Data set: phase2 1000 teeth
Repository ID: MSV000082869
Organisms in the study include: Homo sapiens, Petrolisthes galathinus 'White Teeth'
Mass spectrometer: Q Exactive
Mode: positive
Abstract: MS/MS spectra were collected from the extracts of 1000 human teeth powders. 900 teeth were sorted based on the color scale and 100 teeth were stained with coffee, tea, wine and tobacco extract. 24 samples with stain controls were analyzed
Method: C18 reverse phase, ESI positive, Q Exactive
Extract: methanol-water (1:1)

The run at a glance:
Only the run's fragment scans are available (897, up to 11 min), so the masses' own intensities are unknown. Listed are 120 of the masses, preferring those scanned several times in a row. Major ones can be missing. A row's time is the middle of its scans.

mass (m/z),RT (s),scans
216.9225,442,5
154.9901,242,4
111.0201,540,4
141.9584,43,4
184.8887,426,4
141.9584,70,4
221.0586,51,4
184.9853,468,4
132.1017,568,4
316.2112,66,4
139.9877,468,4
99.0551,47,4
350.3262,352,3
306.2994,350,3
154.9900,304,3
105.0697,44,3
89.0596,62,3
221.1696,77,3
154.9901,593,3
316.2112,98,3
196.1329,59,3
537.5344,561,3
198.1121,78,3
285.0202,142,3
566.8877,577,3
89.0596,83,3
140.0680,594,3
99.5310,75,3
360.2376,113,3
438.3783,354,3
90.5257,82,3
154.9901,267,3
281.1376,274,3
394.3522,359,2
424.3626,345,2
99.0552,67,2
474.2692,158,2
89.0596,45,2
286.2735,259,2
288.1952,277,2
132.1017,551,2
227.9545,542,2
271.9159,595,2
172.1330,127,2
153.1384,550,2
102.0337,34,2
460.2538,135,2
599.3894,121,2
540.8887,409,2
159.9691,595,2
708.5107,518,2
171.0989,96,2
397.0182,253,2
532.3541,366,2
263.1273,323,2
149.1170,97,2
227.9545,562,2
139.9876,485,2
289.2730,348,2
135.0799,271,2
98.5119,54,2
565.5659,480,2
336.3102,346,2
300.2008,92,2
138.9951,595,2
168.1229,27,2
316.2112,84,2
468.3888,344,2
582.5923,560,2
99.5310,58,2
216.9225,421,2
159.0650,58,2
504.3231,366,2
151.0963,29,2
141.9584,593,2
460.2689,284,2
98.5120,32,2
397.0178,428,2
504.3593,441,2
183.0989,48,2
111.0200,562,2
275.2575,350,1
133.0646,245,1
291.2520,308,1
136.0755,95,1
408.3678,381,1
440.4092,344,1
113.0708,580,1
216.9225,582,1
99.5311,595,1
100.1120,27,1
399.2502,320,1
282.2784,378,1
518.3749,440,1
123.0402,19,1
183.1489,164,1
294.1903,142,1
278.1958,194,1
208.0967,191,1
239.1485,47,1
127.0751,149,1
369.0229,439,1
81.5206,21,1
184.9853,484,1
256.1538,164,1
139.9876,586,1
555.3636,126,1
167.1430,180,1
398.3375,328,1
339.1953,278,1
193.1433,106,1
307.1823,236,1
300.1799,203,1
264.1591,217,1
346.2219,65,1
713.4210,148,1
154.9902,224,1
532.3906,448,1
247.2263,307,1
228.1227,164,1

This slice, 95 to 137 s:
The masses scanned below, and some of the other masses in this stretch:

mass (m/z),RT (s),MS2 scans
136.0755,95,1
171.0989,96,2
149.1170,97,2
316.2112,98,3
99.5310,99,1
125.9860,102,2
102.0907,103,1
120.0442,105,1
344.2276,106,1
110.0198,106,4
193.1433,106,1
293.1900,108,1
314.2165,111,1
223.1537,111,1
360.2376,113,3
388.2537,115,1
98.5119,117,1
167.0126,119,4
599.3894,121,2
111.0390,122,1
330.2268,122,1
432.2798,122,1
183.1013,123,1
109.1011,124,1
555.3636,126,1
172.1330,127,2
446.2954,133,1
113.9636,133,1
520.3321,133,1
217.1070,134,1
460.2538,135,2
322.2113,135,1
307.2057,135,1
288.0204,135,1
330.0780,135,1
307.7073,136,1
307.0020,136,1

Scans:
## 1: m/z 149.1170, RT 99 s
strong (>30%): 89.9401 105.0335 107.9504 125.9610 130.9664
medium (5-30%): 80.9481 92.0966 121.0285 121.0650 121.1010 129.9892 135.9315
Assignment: Ion formula C7H17O3+; adduct and structure open. This scan alone may not settle the call.

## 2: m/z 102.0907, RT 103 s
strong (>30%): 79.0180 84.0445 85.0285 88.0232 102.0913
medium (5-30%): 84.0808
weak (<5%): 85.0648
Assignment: Ion formula C5H12NO+; adduct and structure open. Some main peaks are unassigned, so the spectrum may be mixed.

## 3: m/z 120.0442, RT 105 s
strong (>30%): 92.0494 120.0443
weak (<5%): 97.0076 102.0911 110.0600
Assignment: C7H6NO+; most likely C7H5NO as [M+H]+. No structure assigned.
Peak assignments:
  120.0443 = C7H6NO+ (precursor)
  92.0494 = C6H6N+ (CO lost)

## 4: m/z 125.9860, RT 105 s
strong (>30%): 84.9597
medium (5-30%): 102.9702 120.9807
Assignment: Probably not a sample metabolite as such: calcium adduct ion, CaC3H4NO2+.

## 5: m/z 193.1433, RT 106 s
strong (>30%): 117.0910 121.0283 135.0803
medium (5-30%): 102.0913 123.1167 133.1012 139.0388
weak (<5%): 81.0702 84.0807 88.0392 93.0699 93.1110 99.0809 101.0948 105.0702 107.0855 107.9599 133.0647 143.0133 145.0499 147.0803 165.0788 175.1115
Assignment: C9H21O4+; most likely C9H20O4 as [M+H]+. No structure assigned. Some main peaks are unassigned, so the spectrum may be mixed.

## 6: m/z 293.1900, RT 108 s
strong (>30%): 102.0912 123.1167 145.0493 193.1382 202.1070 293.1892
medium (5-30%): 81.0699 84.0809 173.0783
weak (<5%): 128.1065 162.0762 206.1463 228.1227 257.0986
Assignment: By mass alone: 123.1167 C9H15+, 84.0809 C5H10N+, 81.0699 C6H9+.

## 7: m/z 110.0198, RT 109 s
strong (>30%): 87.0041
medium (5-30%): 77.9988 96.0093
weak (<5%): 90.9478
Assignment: Likely inorganic or metal-containing ion.

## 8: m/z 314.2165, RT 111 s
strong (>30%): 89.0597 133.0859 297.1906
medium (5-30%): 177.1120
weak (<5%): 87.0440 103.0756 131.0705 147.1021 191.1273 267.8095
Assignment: C13H32NO7+; most likely C13H28O7 as [M+NH4]+. No structure assigned. Likely class: Organooxygen compounds.
Peak assignments:
  297.1906 = C13H29O7+ (NH3 lost)
  133.0859 = C6H13O3+
  89.0597 = C4H9O2+

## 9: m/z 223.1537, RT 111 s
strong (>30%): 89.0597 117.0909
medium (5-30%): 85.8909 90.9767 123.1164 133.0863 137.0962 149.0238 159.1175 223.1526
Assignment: [M+H]+ of C10H22O5; best candidate, uncertain: 3,6,9,12-Tetraoxatetradecan-1-ol, CCOCCOCCOCCOCCO. Likely class: Organooxygen compounds.
Structure candidates for C10H22O5 [M+H]+, most likely first:
  3,6,9,12-Tetraoxatetradecan-1-ol, CCOCCOCCOCCOCCO, p=0.54
  not listed, p=0.46
Peak assignments:
  223.1526 = C10H23O5+ (precursor)
  137.0962 = C9H13O+
  133.0863 = C6H13O3+ (C4H10O2 lost)
  123.1164 = C9H15+
  117.0909 = C6H13O2+ (C4H10O3 lost)
  89.0597 = C4H9O2+ (C6H14O3 lost)

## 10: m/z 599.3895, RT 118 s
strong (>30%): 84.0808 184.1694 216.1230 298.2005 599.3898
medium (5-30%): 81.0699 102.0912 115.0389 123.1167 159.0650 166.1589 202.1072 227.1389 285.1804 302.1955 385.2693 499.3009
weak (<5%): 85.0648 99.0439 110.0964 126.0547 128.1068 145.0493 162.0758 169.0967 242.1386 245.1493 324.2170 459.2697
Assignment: Ion formula probably C31H55N2O9+.
Peak assignments:
  599.3898 = C31H55N2O9+ (precursor)
  499.3009 = C25H43N2O8+ (C6H12O lost)
  385.2693 = C20H37N2O5+
  302.1955 = C15H28NO5+
  298.2005 = C16H28NO4+
  285.1804 = C14H25N2O4+
  245.1493 = C11H21N2O4+
  242.1386 = C12H20NO4+
  227.1389 = C11H19N2O3+
  216.1230 = C10H18NO4+
  202.1072 = C9H16NO4+
  184.1694 = C11H22NO+
  166.1589 = C11H20N+
  159.0650 = C7H11O4+
  128.1068 = C7H14NO+
  123.1167 = C9H15+
  115.0389 = C5H7O3+
  102.0912 = C5H12NO+
  84.0808 = C5H10N+
  81.0699 = C6H9+

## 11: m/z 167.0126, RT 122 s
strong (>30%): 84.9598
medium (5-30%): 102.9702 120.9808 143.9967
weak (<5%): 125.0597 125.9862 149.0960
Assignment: Likely inorganic or metal-containing ion.

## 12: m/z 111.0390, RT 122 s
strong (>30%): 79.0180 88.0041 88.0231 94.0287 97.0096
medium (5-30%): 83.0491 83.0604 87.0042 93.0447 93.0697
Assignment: Unknown.

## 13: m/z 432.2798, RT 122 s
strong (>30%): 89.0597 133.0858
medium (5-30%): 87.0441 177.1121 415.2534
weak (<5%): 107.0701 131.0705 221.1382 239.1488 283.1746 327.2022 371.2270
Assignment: [M+NH4]+ of C18H38O10, probably Nonaethylene glycol, OCCOCCOCCOCCOCCOCCOCCOCCOCCO.
Structure candidates for C18H38O10 [M+NH4]+, most likely first:
  Nonaethylene glycol, OCCOCCOCCOCCOCCOCCOCCOCCOCCO, p=0.88
  not listed, p=0.12
Peak assignments:
  415.2534 = C18H39O10+ (NH3 lost)
  177.1121 = C8H17O4+ (piece *CCOCCOCCOCCO)
  133.0858 = C6H13O3+ (piece *CCOCCOCCO)
  89.0597 = C4H9O2+ (piece *CCOCCO)
  87.0441 = C4H7O2+

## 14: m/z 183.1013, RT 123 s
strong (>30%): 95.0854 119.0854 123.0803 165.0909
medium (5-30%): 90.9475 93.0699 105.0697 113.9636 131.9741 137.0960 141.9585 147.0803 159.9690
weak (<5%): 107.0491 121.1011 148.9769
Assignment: C10H15O3+; most likely C10H14O3 as [M+H]+. No structure assigned.
Peak assignments:
  165.0909 = C10H13O2+ (H2O lost)
  147.0803 = C10H11O+ (2 H2O lost)
  137.0960 = C9H13O+ (CH2O2 lost)
  123.0803 = C8H11O+ (C2H4O2 lost)
  119.0854 = C9H11+ (CH2O2 + H2O lost)
  105.0697 = C8H9+ (C2H6O3 lost)
  95.0854 = C7H11+ (C3H4O3 lost)
  93.0699 = C7H9+ (C3H6O3 lost)

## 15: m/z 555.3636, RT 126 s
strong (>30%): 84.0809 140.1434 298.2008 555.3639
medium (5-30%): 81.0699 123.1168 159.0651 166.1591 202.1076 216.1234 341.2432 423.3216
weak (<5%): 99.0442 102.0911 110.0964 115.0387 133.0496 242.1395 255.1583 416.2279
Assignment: C29H51N2O8+; most likely C29H50N2O8 as [M+H]+. No structure assigned.
Peak assignments:
  555.3639 = C29H51N2O8+ (precursor)
  423.3216 = C24H43N2O4+ (C5H8O4 lost)
  341.2432 = C18H33N2O4+
  298.2008 = C16H28NO4+
  242.1395 = C12H20NO4+
  216.1234 = C10H18NO4+
  202.1076 = C9H16NO4+
  166.1591 = C11H20N+
  159.0651 = C7H11O4+
  140.1434 = C9H18N+
  123.1168 = C9H15+
  115.0387 = C5H7O3+
  110.0964 = C7H12N+
  102.0911 = C5H12NO+
  84.0809 = C5H10N+
  81.0699 = C6H9+

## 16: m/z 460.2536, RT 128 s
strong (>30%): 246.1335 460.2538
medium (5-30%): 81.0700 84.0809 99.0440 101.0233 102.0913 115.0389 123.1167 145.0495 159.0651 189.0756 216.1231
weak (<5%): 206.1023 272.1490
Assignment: C22H38NO9+; most likely C22H37NO9 as [M+H]+. No structure assigned.
Structure candidates for C22H37NO9 [M+H]+, most likely first:
  COC(=O)CCC(=O)OC1CC(C)(C)N(CCOC(=O)CCC(=O)OCCO)C(C)(C)C1 (in silico), p=0.20
  not listed, p=0.80
Peak assignments:
  460.2538 = C22H38NO9+ (precursor)
  272.1490 = C13H22NO5+ (C9H16O4 lost)
  246.1335 = C11H20NO5+
  216.1231 = C10H18NO4+
  189.0756 = C8H13O5+
  159.0651 = C7H11O4+
  145.0495 = C6H9O4+
  123.1167 = C9H15+
  115.0389 = C5H7O3+
  102.0913 = C5H12NO+
  101.0233 = C4H5O3+
  99.0440 = C5H7O2+
  84.0809 = C5H10N+
  81.0700 = C6H9+

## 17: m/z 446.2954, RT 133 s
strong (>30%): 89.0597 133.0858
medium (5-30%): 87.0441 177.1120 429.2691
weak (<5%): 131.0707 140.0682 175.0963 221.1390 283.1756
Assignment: C19H44NO10+; most likely C19H40O10 as [M+NH4]+. No structure assigned. Likely class: Organooxygen compounds.
Structure candidates for C19H40O10 [M+NH4]+, most likely first:
  CC(O)COCCOCCOCCOCCOCCOCCOCCOCCO, p=0.27
  CC(CO)OCCOCCOCCOCCOCCOCCOCCOCCO (in silico), p=0.09
  nonaethylene glycol monomethyl ether, COCCOCCOCCOCCOCCOCCOCCOCCOCCO, p=0.07
  OCCCOCCOCCOCCOCCOCCOCCOCCOCCO (in silico), p=0.04
  not listed, p=0.53
Peak assignments:
  429.2691 = C19H41O10+ (NH3 lost)
  177.1120 = C8H17O4+
  133.0858 = C6H13O3+
  89.0597 = C4H9O2+
  87.0441 = C4H7O2+

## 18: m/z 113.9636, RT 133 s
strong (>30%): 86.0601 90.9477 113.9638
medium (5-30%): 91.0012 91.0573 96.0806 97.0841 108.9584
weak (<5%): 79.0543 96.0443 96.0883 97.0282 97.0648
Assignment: Unassigned.

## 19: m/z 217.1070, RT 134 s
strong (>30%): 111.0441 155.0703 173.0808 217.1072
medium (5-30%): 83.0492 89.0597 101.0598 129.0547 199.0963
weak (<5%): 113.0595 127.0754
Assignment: [M+H]+ of C10H16O5; best candidate, uncertain: Lactone G (AA-DEG), O=C1CCCCC(=O)OCCOCCO1.
Structure candidates for C10H16O5 [M+H]+, most likely first:
  Lactone G (AA-DEG), O=C1CCCCC(=O)OCCOCCO1, p=0.62
  not listed, p=0.38
Peak assignments:
  217.1072 = C10H17O5+ (precursor)
  199.0963 = C10H15O4+ (H2O lost)
  173.0808 = C8H13O4+ (C2H4O lost)
  155.0703 = C8H11O3+ (C2H6O2 lost)
  129.0547 = C6H9O3+ (C4H8O2 lost)
  111.0441 = C6H7O2+ (C4H10O3 lost)
  101.0598 = C5H9O2+ (C5H8O3 lost)
  89.0597 = C4H9O2+ (C6H8O3 lost)
  83.0492 = C5H7O+ (C5H10O4 lost)

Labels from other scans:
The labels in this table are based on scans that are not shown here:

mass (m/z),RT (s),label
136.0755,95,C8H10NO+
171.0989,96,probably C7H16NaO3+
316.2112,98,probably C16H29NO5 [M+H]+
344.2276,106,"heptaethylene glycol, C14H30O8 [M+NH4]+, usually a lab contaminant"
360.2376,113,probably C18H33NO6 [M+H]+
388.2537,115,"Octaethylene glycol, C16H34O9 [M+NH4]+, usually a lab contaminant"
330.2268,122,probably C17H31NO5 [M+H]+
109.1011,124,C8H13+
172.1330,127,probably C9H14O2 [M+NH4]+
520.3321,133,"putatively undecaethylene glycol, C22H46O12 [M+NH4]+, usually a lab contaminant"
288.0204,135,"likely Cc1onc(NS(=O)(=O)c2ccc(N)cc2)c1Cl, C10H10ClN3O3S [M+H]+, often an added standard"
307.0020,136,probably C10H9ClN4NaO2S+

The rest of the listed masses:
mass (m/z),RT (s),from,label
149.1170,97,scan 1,probably C7H17O3+
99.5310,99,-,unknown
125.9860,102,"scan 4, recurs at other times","probably a calcium adduct ion (perhaps background, or a peak's tail)"
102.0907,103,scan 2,probably C5H12NO+ (the spectrum may be mixed)
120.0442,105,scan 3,probably C7H5NO [M+H]+
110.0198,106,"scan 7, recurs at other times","probably an inorganic or metal-containing ion (perhaps background, or a peak's tail)"
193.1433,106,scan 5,probably C9H20O4 [M+H]+ (the spectrum may be mixed)
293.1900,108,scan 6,unknown
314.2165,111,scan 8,probably C13H28O7 [M+NH4]+
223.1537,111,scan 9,"tentatively 3,6,9,12-Tetraoxatetradecan-1-ol, C10H22O5 [M+H]+, usually a lab contaminant"
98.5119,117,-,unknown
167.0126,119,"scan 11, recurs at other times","probably an inorganic or metal-containing ion (perhaps background, or a peak's tail)"
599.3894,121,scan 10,tentatively C31H55N2O9+
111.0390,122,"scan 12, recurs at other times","unknown (perhaps background, or a peak's tail)"
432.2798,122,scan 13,"likely Nonaethylene glycol, C18H38O10 [M+NH4]+, usually a lab contaminant"
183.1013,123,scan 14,probably C10H14O3 [M+H]+
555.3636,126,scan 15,probably C29H50N2O8 [M+H]+
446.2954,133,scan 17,probably C19H40O10 [M+NH4]+
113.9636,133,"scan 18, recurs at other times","unknown (perhaps background, or a peak's tail)"
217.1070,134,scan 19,"tentatively Lactone G (AA-DEG), C10H16O5 [M+H]+, usually a lab contaminant"
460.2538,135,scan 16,probably C22H37NO9 [M+H]+
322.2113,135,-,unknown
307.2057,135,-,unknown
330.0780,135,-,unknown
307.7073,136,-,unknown